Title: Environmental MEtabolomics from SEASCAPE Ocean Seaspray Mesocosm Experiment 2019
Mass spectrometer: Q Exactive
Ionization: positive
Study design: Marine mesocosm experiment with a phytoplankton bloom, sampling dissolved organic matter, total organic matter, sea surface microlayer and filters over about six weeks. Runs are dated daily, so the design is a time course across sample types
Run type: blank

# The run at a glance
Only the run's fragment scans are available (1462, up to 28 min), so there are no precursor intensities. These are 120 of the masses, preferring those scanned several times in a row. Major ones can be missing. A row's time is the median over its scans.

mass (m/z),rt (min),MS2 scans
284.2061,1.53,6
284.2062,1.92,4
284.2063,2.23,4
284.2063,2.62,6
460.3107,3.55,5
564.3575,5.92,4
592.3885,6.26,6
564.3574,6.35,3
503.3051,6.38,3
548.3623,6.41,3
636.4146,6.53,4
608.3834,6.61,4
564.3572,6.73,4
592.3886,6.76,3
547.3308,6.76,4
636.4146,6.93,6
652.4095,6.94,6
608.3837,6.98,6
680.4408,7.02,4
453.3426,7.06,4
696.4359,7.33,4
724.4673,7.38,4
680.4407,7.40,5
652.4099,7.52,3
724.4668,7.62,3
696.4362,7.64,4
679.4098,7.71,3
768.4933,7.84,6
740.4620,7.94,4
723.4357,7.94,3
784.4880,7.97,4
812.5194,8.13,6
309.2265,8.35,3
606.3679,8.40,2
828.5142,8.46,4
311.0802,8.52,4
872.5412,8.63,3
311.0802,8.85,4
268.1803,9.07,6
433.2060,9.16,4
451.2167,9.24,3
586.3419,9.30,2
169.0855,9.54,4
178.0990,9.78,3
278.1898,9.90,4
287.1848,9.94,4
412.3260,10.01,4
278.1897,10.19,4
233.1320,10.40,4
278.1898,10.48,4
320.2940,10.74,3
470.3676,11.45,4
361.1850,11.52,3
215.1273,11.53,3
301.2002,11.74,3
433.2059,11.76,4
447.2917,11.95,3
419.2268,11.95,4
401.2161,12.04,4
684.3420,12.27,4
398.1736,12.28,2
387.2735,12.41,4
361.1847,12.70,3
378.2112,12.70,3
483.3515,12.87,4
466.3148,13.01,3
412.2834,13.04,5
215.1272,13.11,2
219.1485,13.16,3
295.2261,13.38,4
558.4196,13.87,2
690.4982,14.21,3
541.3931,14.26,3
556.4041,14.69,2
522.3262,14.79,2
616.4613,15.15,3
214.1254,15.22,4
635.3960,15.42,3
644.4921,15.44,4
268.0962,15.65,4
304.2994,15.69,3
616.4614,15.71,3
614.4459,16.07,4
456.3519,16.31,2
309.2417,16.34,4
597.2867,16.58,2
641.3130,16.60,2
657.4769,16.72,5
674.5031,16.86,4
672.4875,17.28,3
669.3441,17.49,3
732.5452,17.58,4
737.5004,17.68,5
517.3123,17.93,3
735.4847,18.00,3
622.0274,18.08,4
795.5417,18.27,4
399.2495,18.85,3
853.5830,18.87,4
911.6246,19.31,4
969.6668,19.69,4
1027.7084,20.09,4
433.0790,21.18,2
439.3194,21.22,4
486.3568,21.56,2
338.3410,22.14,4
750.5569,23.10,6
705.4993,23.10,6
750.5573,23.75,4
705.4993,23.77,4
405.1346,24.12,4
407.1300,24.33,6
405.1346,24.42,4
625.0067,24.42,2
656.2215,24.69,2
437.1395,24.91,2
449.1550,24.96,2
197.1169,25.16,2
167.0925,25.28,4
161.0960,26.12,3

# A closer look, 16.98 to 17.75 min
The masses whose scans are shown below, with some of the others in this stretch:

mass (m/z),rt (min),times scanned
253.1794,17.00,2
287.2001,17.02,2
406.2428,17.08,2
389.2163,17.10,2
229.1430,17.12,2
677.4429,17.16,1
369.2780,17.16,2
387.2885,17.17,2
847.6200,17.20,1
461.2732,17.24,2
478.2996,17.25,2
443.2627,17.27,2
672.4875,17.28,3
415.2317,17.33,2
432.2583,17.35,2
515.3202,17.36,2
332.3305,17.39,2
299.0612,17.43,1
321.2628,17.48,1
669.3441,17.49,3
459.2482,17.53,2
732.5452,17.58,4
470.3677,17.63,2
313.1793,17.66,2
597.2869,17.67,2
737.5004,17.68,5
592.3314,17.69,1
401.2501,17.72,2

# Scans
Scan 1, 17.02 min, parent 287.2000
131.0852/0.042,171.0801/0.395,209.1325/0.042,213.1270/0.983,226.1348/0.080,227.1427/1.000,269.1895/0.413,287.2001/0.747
Composition C19H27O2+; not identified further. Estimated probability 1.00.
Assigned peaks:
- m/z 131.0852 C10H11+
- m/z 171.0801 C12H11O+
- m/z 209.1325 C16H17+
- m/z 213.1270 C15H17O+ (loss of C4H10O)
- m/z 227.1427 C16H19O+ (loss of C3H8O)
- m/z 269.1895 C19H25O+ (loss of H2O)
- m/z 287.2001 C19H27O2+ precursor

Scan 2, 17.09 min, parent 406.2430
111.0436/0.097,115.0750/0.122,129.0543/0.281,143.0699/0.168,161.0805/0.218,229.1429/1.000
Likely formula C19H32O8 ([M+NH4]+, ion C19H36NO8+). Estimated probability 0.99.
Candidates for C19H32O8 [M+NH4]+, with the chance of each:
- COC(=O)CCCCC(=O)OCC(C)(C)COC(=O)CCCCC(=O)OC (in silico) 0.12
- not listed 0.88
Assigned peaks:
- m/z 111.0436 C6H7O2+
- m/z 115.0750 C6H11O2+
- m/z 129.0543 C6H9O3+
- m/z 143.0699 C7H11O3+
- m/z 161.0805 C7H13O4+
- m/z 229.1429 C12H21O4+

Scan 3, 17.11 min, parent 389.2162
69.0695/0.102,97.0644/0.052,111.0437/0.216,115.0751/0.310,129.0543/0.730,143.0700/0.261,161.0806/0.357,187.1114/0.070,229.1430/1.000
Elutes with scan 2, and together they fit one molecule, C19H32O8, as [M+NH4]+ there and [M+H]+ here. That would make the ion C19H33O8+.
Assigned peaks:
- m/z 69.0695 C5H9+
- m/z 97.0644 C6H9O+
- m/z 111.0437 C6H7O2+
- m/z 115.0751 C6H11O2+
- m/z 129.0543 C6H9O3+
- m/z 143.0700 C7H11O3+
- m/z 161.0806 C7H13O4+
- m/z 187.1114 C13H15O+
- m/z 229.1430 C12H21O4+

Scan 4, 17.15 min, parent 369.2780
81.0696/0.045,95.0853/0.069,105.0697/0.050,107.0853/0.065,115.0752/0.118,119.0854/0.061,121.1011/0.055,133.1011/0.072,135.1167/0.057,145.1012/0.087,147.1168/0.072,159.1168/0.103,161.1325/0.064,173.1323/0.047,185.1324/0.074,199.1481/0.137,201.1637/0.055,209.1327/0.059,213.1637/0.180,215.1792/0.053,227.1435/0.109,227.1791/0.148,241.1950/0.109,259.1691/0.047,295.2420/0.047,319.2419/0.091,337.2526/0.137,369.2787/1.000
Composition C25H37O2+; not identified further. Estimated probability 1.00.
Assigned peaks:
- m/z 81.0696 C6H9+
- m/z 95.0853 C7H11+
- m/z 105.0697 C8H9+
- m/z 107.0853 C8H11+
- m/z 115.0752 C6H11O2+
- m/z 119.0854 C9H11+
- m/z 121.1011 C9H13+
- m/z 133.1011 C10H13+
- m/z 135.1167 C10H15+
- m/z 145.1012 C11H13+
- m/z 147.1168 C11H15+
- m/z 159.1168 C12H15+
- m/z 161.1325 C12H17+
- m/z 173.1323 C13H17+
- m/z 185.1324 C14H17+
- m/z 199.1481 C15H19+
- m/z 201.1637 C15H21+
- m/z 209.1327 C16H17+
- m/z 213.1637 C16H21+
- m/z 215.1792 C16H23+
- m/z 227.1791 C17H23+
- m/z 241.1950 C18H25+
- m/z 259.1691 C17H23O2+
- m/z 295.2420 C22H31+ (loss of C3H6O2)
- m/z 319.2419 C24H31+
- m/z 337.2526 C24H33O+ (loss of CH4O)
- m/z 369.2787 C25H37O2+ precursor

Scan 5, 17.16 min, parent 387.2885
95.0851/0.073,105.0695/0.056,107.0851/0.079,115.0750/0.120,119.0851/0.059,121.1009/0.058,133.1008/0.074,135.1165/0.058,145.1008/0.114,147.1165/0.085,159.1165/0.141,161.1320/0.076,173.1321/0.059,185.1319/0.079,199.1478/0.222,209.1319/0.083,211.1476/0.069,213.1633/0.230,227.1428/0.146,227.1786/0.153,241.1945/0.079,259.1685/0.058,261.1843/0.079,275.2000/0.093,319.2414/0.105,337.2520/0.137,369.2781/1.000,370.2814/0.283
Cholic Acid, Methyl Ester, COC(=O)CCC(C)C1CCC2C3C(O)CC4CC(O)CCC4(C)C3CC(O)C12C; C25H42O5, [M+H-2H2O]+. No standard was run. Estimated probability 0.93. Likely class: Steroids and steroid derivatives.
Candidates for C25H42O5 [M+H-2H2O]+, with the chance of each:
- Cholic Acid, Methyl Ester, COC(=O)CCC(C)C1CCC2C3C(O)CC4CC(O)CCC4(C)C3CC(O)C12C 0.93
- not listed 0.07
Assigned peaks:
- m/z 95.0851 C7H11+
- m/z 105.0695 C8H9+
- m/z 107.0851 C8H11+
- m/z 115.0750 C6H11O2+ (*C(C)CCC(=O)OC)
- m/z 119.0851 C9H11+
- m/z 121.1009 C9H13+
- m/z 133.1008 C10H13+
- m/z 135.1165 C10H15+
- m/z 145.1008 C11H13+
- m/z 147.1165 C11H15+
- m/z 159.1165 C12H15+
- m/z 161.1320 C12H17+
- m/z 173.1321 C13H17+
- m/z 185.1319 C14H17+
- m/z 199.1478 C15H19+
- m/z 209.1319 C16H17+
- m/z 211.1476 C16H19+
- m/z 213.1633 C16H21+
- m/z 227.1428 C16H19O+
- m/z 227.1786 C17H23+
- m/z 241.1945 C18H25+
- m/z 259.1685 C17H23O2+
- m/z 261.1843 C17H25O2+
- m/z 275.2000 C18H27O2+
- m/z 319.2414 C24H31+
- m/z 337.2520 C24H33O+
- m/z 369.2781 C25H37O2+ (loss of H2O)

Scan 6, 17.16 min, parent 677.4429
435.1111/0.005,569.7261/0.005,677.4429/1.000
Composition C33H66NaO12+; not identified further. Another ion of the same compound would help confirm this.

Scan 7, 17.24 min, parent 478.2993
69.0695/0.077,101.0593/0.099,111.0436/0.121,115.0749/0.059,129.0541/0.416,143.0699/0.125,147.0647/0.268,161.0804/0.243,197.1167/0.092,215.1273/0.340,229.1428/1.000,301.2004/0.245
Likely formula C23H40O9 ([M+NH4]+, ion C23H44NO9+). Estimated probability 0.99.
Assigned peaks:
- m/z 69.0695 C5H9+
- m/z 101.0593 C5H9O2+
- m/z 111.0436 C6H7O2+
- m/z 115.0749 C6H11O2+
- m/z 129.0541 C6H9O3+
- m/z 143.0699 C7H11O3+
- m/z 147.0647 C6H11O4+
- m/z 161.0804 C7H13O4+
- m/z 197.1167 C11H17O3+
- m/z 215.1273 C11H19O4+
- m/z 229.1428 C12H21O4+
- m/z 301.2004 C16H29O5+

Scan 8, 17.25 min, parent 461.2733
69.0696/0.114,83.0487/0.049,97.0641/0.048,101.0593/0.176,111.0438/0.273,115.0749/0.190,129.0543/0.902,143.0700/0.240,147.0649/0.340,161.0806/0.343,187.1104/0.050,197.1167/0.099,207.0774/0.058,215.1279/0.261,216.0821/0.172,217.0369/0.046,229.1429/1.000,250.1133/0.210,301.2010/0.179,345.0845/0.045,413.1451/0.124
Appears at about the same time as scan 7, and the two masses fit one molecule, C23H40O9, as [M+NH4]+ there and [M+H]+ here. So this ion is probably C23H41O9+.
Assigned peaks:
- m/z 69.0696 C5H9+
- m/z 83.0487 C5H7O+
- m/z 97.0641 C6H9O+
- m/z 101.0593 C5H9O2+
- m/z 111.0438 C6H7O2+
- m/z 115.0749 C6H11O2+
- m/z 129.0543 C6H9O3+
- m/z 143.0700 C7H11O3+
- m/z 147.0649 C6H11O4+
- m/z 161.0806 C7H13O4+
- m/z 187.1104 C13H15O+
- m/z 197.1167 C11H17O3+
- m/z 215.1279 C11H19O4+
- m/z 229.1429 C12H21O4+
- m/z 301.2010 C16H29O5+

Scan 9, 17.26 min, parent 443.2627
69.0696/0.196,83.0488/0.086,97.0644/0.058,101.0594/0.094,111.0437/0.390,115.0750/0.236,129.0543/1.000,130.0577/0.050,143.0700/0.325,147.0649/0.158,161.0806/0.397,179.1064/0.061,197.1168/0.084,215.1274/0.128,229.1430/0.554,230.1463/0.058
Comes out with scan 7, and together they fit one molecule, C23H40O9, as [M+NH4]+ there and [M+H-H2O]+ here. So this ion is probably C23H39O8+.
Assigned peaks:
- m/z 69.0696 C5H9+
- m/z 83.0488 C5H7O+
- m/z 97.0644 C6H9O+
- m/z 101.0594 C5H9O2+
- m/z 111.0437 C6H7O2+
- m/z 115.0750 C6H11O2+
- m/z 129.0543 C6H9O3+
- m/z 143.0700 C7H11O3+
- m/z 147.0649 C6H11O4+
- m/z 161.0806 C7H13O4+
- m/z 179.1064 C11H15O2+
- m/z 197.1168 C11H17O3+
- m/z 215.1274 C11H19O4+
- m/z 229.1430 C12H21O4+

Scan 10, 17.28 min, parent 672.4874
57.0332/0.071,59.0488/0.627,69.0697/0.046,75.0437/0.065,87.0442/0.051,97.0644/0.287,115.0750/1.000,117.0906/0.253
Likely formula C33H66O12 ([M+NH4]+, ion C33H70NO12+). Estimated probability 0.95.
Candidates, with the chance of each:
- CC(O)COC(C)COC(C)COC(C)COC(C)COC(C)COC(C)COC(C)COC(C)COC(C)COCC1CO1 as [M+NH4]+ (in silico) 0.15
- CC(O)COC(C)COC(C)COCCN(CCOCC(C)OCC(C)OCC(C)O)CCOC(C)COC(C)COC(C)CO as [M+H]+ 0.13
- not listed 0.72
Assigned peaks:
- m/z 57.0332 C3H5O+
- m/z 59.0488 C3H7O+
- m/z 69.0697 C5H9+
- m/z 75.0437 C3H7O2+
- m/z 87.0442 C4H7O2+
- m/z 97.0644 C6H9O+
- m/z 115.0750 C6H11O2+
- m/z 117.0906 C6H13O2+

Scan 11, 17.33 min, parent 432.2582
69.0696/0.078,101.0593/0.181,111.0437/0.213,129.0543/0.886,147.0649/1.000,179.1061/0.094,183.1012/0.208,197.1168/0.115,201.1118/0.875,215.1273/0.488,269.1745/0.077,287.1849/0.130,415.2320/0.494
Likely formula C21H34O8 ([M+NH4]+, ion C21H38NO8+). Estimated probability 0.98.
Assigned peaks:
- m/z 69.0696 C5H9+
- m/z 101.0593 C5H9O2+
- m/z 111.0437 C6H7O2+
- m/z 129.0543 C6H9O3+
- m/z 147.0649 C6H11O4+
- m/z 179.1061 C11H15O2+
- m/z 183.1012 C10H15O3+
- m/z 197.1168 C11H17O3+
- m/z 201.1118 C10H17O4+
- m/z 215.1273 C11H19O4+
- m/z 269.1745 C15H25O4+
- m/z 287.1849 C15H27O5+
- m/z 415.2320 C21H35O8+ (loss of NH3)

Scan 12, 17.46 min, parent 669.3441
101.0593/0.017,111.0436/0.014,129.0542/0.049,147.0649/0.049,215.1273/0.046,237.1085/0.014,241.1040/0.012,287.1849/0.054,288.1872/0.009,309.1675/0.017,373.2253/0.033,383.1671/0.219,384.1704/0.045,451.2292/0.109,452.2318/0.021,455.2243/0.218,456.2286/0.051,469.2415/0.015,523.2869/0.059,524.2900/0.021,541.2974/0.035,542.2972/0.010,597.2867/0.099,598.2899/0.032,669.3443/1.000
Likely formula C32H54O13 ([M+Na]+, ion C32H54NaO13+). Estimated probability 0.95.
Assigned peaks:
- m/z 101.0593 C5H9O2+
- m/z 111.0436 C6H7O2+
- m/z 129.0542 C6H9O3+
- m/z 147.0649 C6H11O4+
- m/z 215.1273 C11H19O4+
- m/z 237.1085 C11H18NaO4+
- m/z 241.1040 C10H18NaO5+
- m/z 287.1849 C15H27O5+
- m/z 383.1671 C17H28NaO8+
- m/z 451.2292 C22H36NaO8+
- m/z 455.2243 C21H36NaO9+
- m/z 469.2415 C24H37O9+
- m/z 523.2869 C26H44NaO9+
- m/z 669.3443 C32H54NaO13+ precursor

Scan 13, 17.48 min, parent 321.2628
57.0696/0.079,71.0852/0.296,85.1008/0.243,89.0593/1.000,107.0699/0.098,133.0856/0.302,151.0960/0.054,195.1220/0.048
Likely formula C17H36O5 ([M+H]+, ion C17H37O5+). Estimated probability 0.98.
Assigned peaks:
- m/z 57.0696 C4H9+
- m/z 71.0852 C5H11+
- m/z 85.1008 C6H13+
- m/z 107.0699 C4H11O3+
- m/z 151.0960 C6H15O4+
- m/z 195.1220 C8H19O5+

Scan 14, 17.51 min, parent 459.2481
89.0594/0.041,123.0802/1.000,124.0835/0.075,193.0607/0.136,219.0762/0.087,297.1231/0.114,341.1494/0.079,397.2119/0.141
Likely formula C25H34N2O6 ([M+H]+, ion C25H35N2O6+). Estimated probability 0.90.
Assigned peaks:
- m/z 123.0802 C8H11O+
- m/z 193.0607 C9H9N2O3+
- m/z 219.0762 C11H11N2O3+
- m/z 297.1231 C17H17N2O3+
- m/z 341.1494 C19H21N2O4+
- m/z 397.2119 C23H29N2O4+ (loss of C2H6O2)

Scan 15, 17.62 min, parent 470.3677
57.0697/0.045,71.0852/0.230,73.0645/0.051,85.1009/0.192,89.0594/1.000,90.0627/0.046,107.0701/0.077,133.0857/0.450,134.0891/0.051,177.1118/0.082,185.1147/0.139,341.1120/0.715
Likely formula C23H48O8 ([M+NH4]+, ion C23H52NO8+). Estimated probability 0.95. Likely class: Organooxygen compounds.
Candidates for C23H48O8 [M+NH4]+, with the chance of each:
- CCCCCCCCCOCCOCCOCCOCCOCCOCCOCCO 0.21
- not listed 0.79
Assigned peaks:
- m/z 57.0697 C4H9+
- m/z 71.0852 C5H11+
- m/z 73.0645 C4H9O+
- m/z 85.1009 C6H13+
- m/z 89.0594 C4H9O2+
- m/z 107.0701 C4H11O3+
- m/z 133.0857 C6H13O3+
- m/z 177.1118 C8H17O4+

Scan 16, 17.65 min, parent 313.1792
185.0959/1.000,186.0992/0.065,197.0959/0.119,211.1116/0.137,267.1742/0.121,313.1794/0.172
Composition C20H25O3+; not identified further. Estimated probability 1.00.
Assigned peaks:
- m/z 185.0959 C13H13O+
- m/z 197.0959 C14H13O+
- m/z 211.1116 C15H15O+
- m/z 267.1742 C19H23O+ (loss of CH2O2)
- m/z 313.1794 C20H25O3+ precursor

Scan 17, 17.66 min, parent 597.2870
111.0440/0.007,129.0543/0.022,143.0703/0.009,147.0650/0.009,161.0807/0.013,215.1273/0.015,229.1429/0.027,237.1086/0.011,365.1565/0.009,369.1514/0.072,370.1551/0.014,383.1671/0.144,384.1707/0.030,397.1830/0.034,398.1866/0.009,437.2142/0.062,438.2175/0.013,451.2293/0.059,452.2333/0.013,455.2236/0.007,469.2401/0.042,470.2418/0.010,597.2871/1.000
Likely formula C28H46O12 ([M+Na]+, ion C28H46NaO12+). Estimated probability 0.96.
Assigned peaks:
- m/z 111.0440 C6H7O2+
- m/z 129.0543 C6H9O3+
- m/z 143.0703 C7H11O3+
- m/z 147.0650 C6H11O4+
- m/z 161.0807 C7H13O4+
- m/z 215.1273 C11H19O4+
- m/z 229.1429 C12H21O4+
- m/z 237.1086 C11H18NaO4+
- m/z 365.1565 C17H26NaO7+
- m/z 369.1514 C16H26NaO8+
- m/z 383.1671 C17H28NaO8+
- m/z 397.1830 C18H30NaO8+
- m/z 451.2293 C22H36NaO8+
- m/z 455.2236 C21H36NaO9+
- m/z 469.2401 C22H38NaO9+
- m/z 597.2871 C28H46NaO12+ precursor

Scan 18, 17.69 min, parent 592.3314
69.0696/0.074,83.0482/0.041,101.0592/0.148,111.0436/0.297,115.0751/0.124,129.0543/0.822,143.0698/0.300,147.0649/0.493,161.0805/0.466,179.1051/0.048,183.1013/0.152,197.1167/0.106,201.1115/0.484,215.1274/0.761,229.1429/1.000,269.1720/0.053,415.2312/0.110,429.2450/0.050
Elutes with scan 17, and together they fit one molecule, C28H46O12, as [M+Na]+ there and [M+NH4]+ here. The ion is then C28H50NO12+.
Assigned peaks:
- m/z 69.0696 C5H9+
- m/z 83.0482 C5H7O+
- m/z 101.0592 C5H9O2+
- m/z 111.0436 C6H7O2+
- m/z 115.0751 C6H11O2+
- m/z 129.0543 C6H9O3+
- m/z 143.0698 C7H11O3+
- m/z 147.0649 C6H11O4+
- m/z 161.0805 C7H13O4+
- m/z 183.1013 C10H15O3+
- m/z 197.1167 C11H17O3+
- m/z 201.1115 C10H17O4+
- m/z 215.1274 C11H19O4+
- m/z 229.1429 C12H21O4+
- m/z 415.2312 C21H35O8+

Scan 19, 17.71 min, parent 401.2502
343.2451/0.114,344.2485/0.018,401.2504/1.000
Ion formula probably C19H38NaO7+. Estimated probability 0.68.
Assigned peaks:
- m/z 343.2451 C17H36NaO5+ (loss of C2H2O2)
- m/z 401.2504 C19H38NaO7+ precursor

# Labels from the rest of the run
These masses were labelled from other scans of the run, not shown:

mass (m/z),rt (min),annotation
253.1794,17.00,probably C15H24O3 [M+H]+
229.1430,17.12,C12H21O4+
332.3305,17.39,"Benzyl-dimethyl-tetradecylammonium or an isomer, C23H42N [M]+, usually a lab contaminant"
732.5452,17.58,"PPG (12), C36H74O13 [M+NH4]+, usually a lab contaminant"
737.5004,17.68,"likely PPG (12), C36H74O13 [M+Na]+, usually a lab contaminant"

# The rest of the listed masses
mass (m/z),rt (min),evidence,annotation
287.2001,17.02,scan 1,C19H27O2+
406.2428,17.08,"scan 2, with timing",probably [M+NH4]+ of the molecule that gives 389.2163 (C19H32O8)
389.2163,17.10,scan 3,probably C19H32O8 [M+H]+
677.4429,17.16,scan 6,probably C33H66NaO12+
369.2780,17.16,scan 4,C25H37O2+
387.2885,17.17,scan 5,"Cholic Acid, Methyl Ester, C25H42O5 [M+H-2H2O]+"
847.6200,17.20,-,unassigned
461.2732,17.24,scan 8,probably C23H40O9 [M+H]+
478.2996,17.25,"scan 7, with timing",probably [M+NH4]+ of the molecule that gives 461.2732 (C23H40O9)
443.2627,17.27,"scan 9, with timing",probably [M+H-H2O]+ of the molecule that gives 461.2732 (C23H40O9)
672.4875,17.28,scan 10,probably C33H66O12 [M+NH4]+
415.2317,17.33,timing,probably [M+H]+ of the molecule that gives 432.2583 (C21H34O8)
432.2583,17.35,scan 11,probably C21H34O8 [M+NH4]+
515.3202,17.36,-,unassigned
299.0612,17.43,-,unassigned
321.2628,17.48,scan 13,probably C17H36O5 [M+H]+
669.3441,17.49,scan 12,probably C32H54O13 [M+Na]+
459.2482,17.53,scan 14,probably C25H34N2O6 [M+H]+
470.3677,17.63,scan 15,probably C23H48O8 [M+NH4]+
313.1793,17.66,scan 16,C20H25O3+
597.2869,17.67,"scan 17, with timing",probably [M+Na]+ of the molecule that gives 592.3314 (C28H46O12)
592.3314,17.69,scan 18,probably C28H46O12 [M+NH4]+
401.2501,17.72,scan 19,tentatively C19H38NaO7+

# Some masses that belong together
- At 17.10 min, 2 masses probably come from one molecule, C19H32O8: 389.2163 [M+H]+ and 406.2428 [M+NH4]+.
- At 17.24 min, 3 masses probably come from one molecule, C23H40O9: 461.2732 [M+H]+, 478.2996 [M+NH4]+ and 443.2627 [M+H-H2O]+.
- At 17.35 min, 2 masses probably come from one molecule, C21H34O8: 432.2583 [M+NH4]+ and 415.2317 [M+H]+.
- At 17.69 min, 2 masses probably come from one molecule, C28H46O12: 592.3314 [M+NH4]+ and 597.2869 [M+Na]+.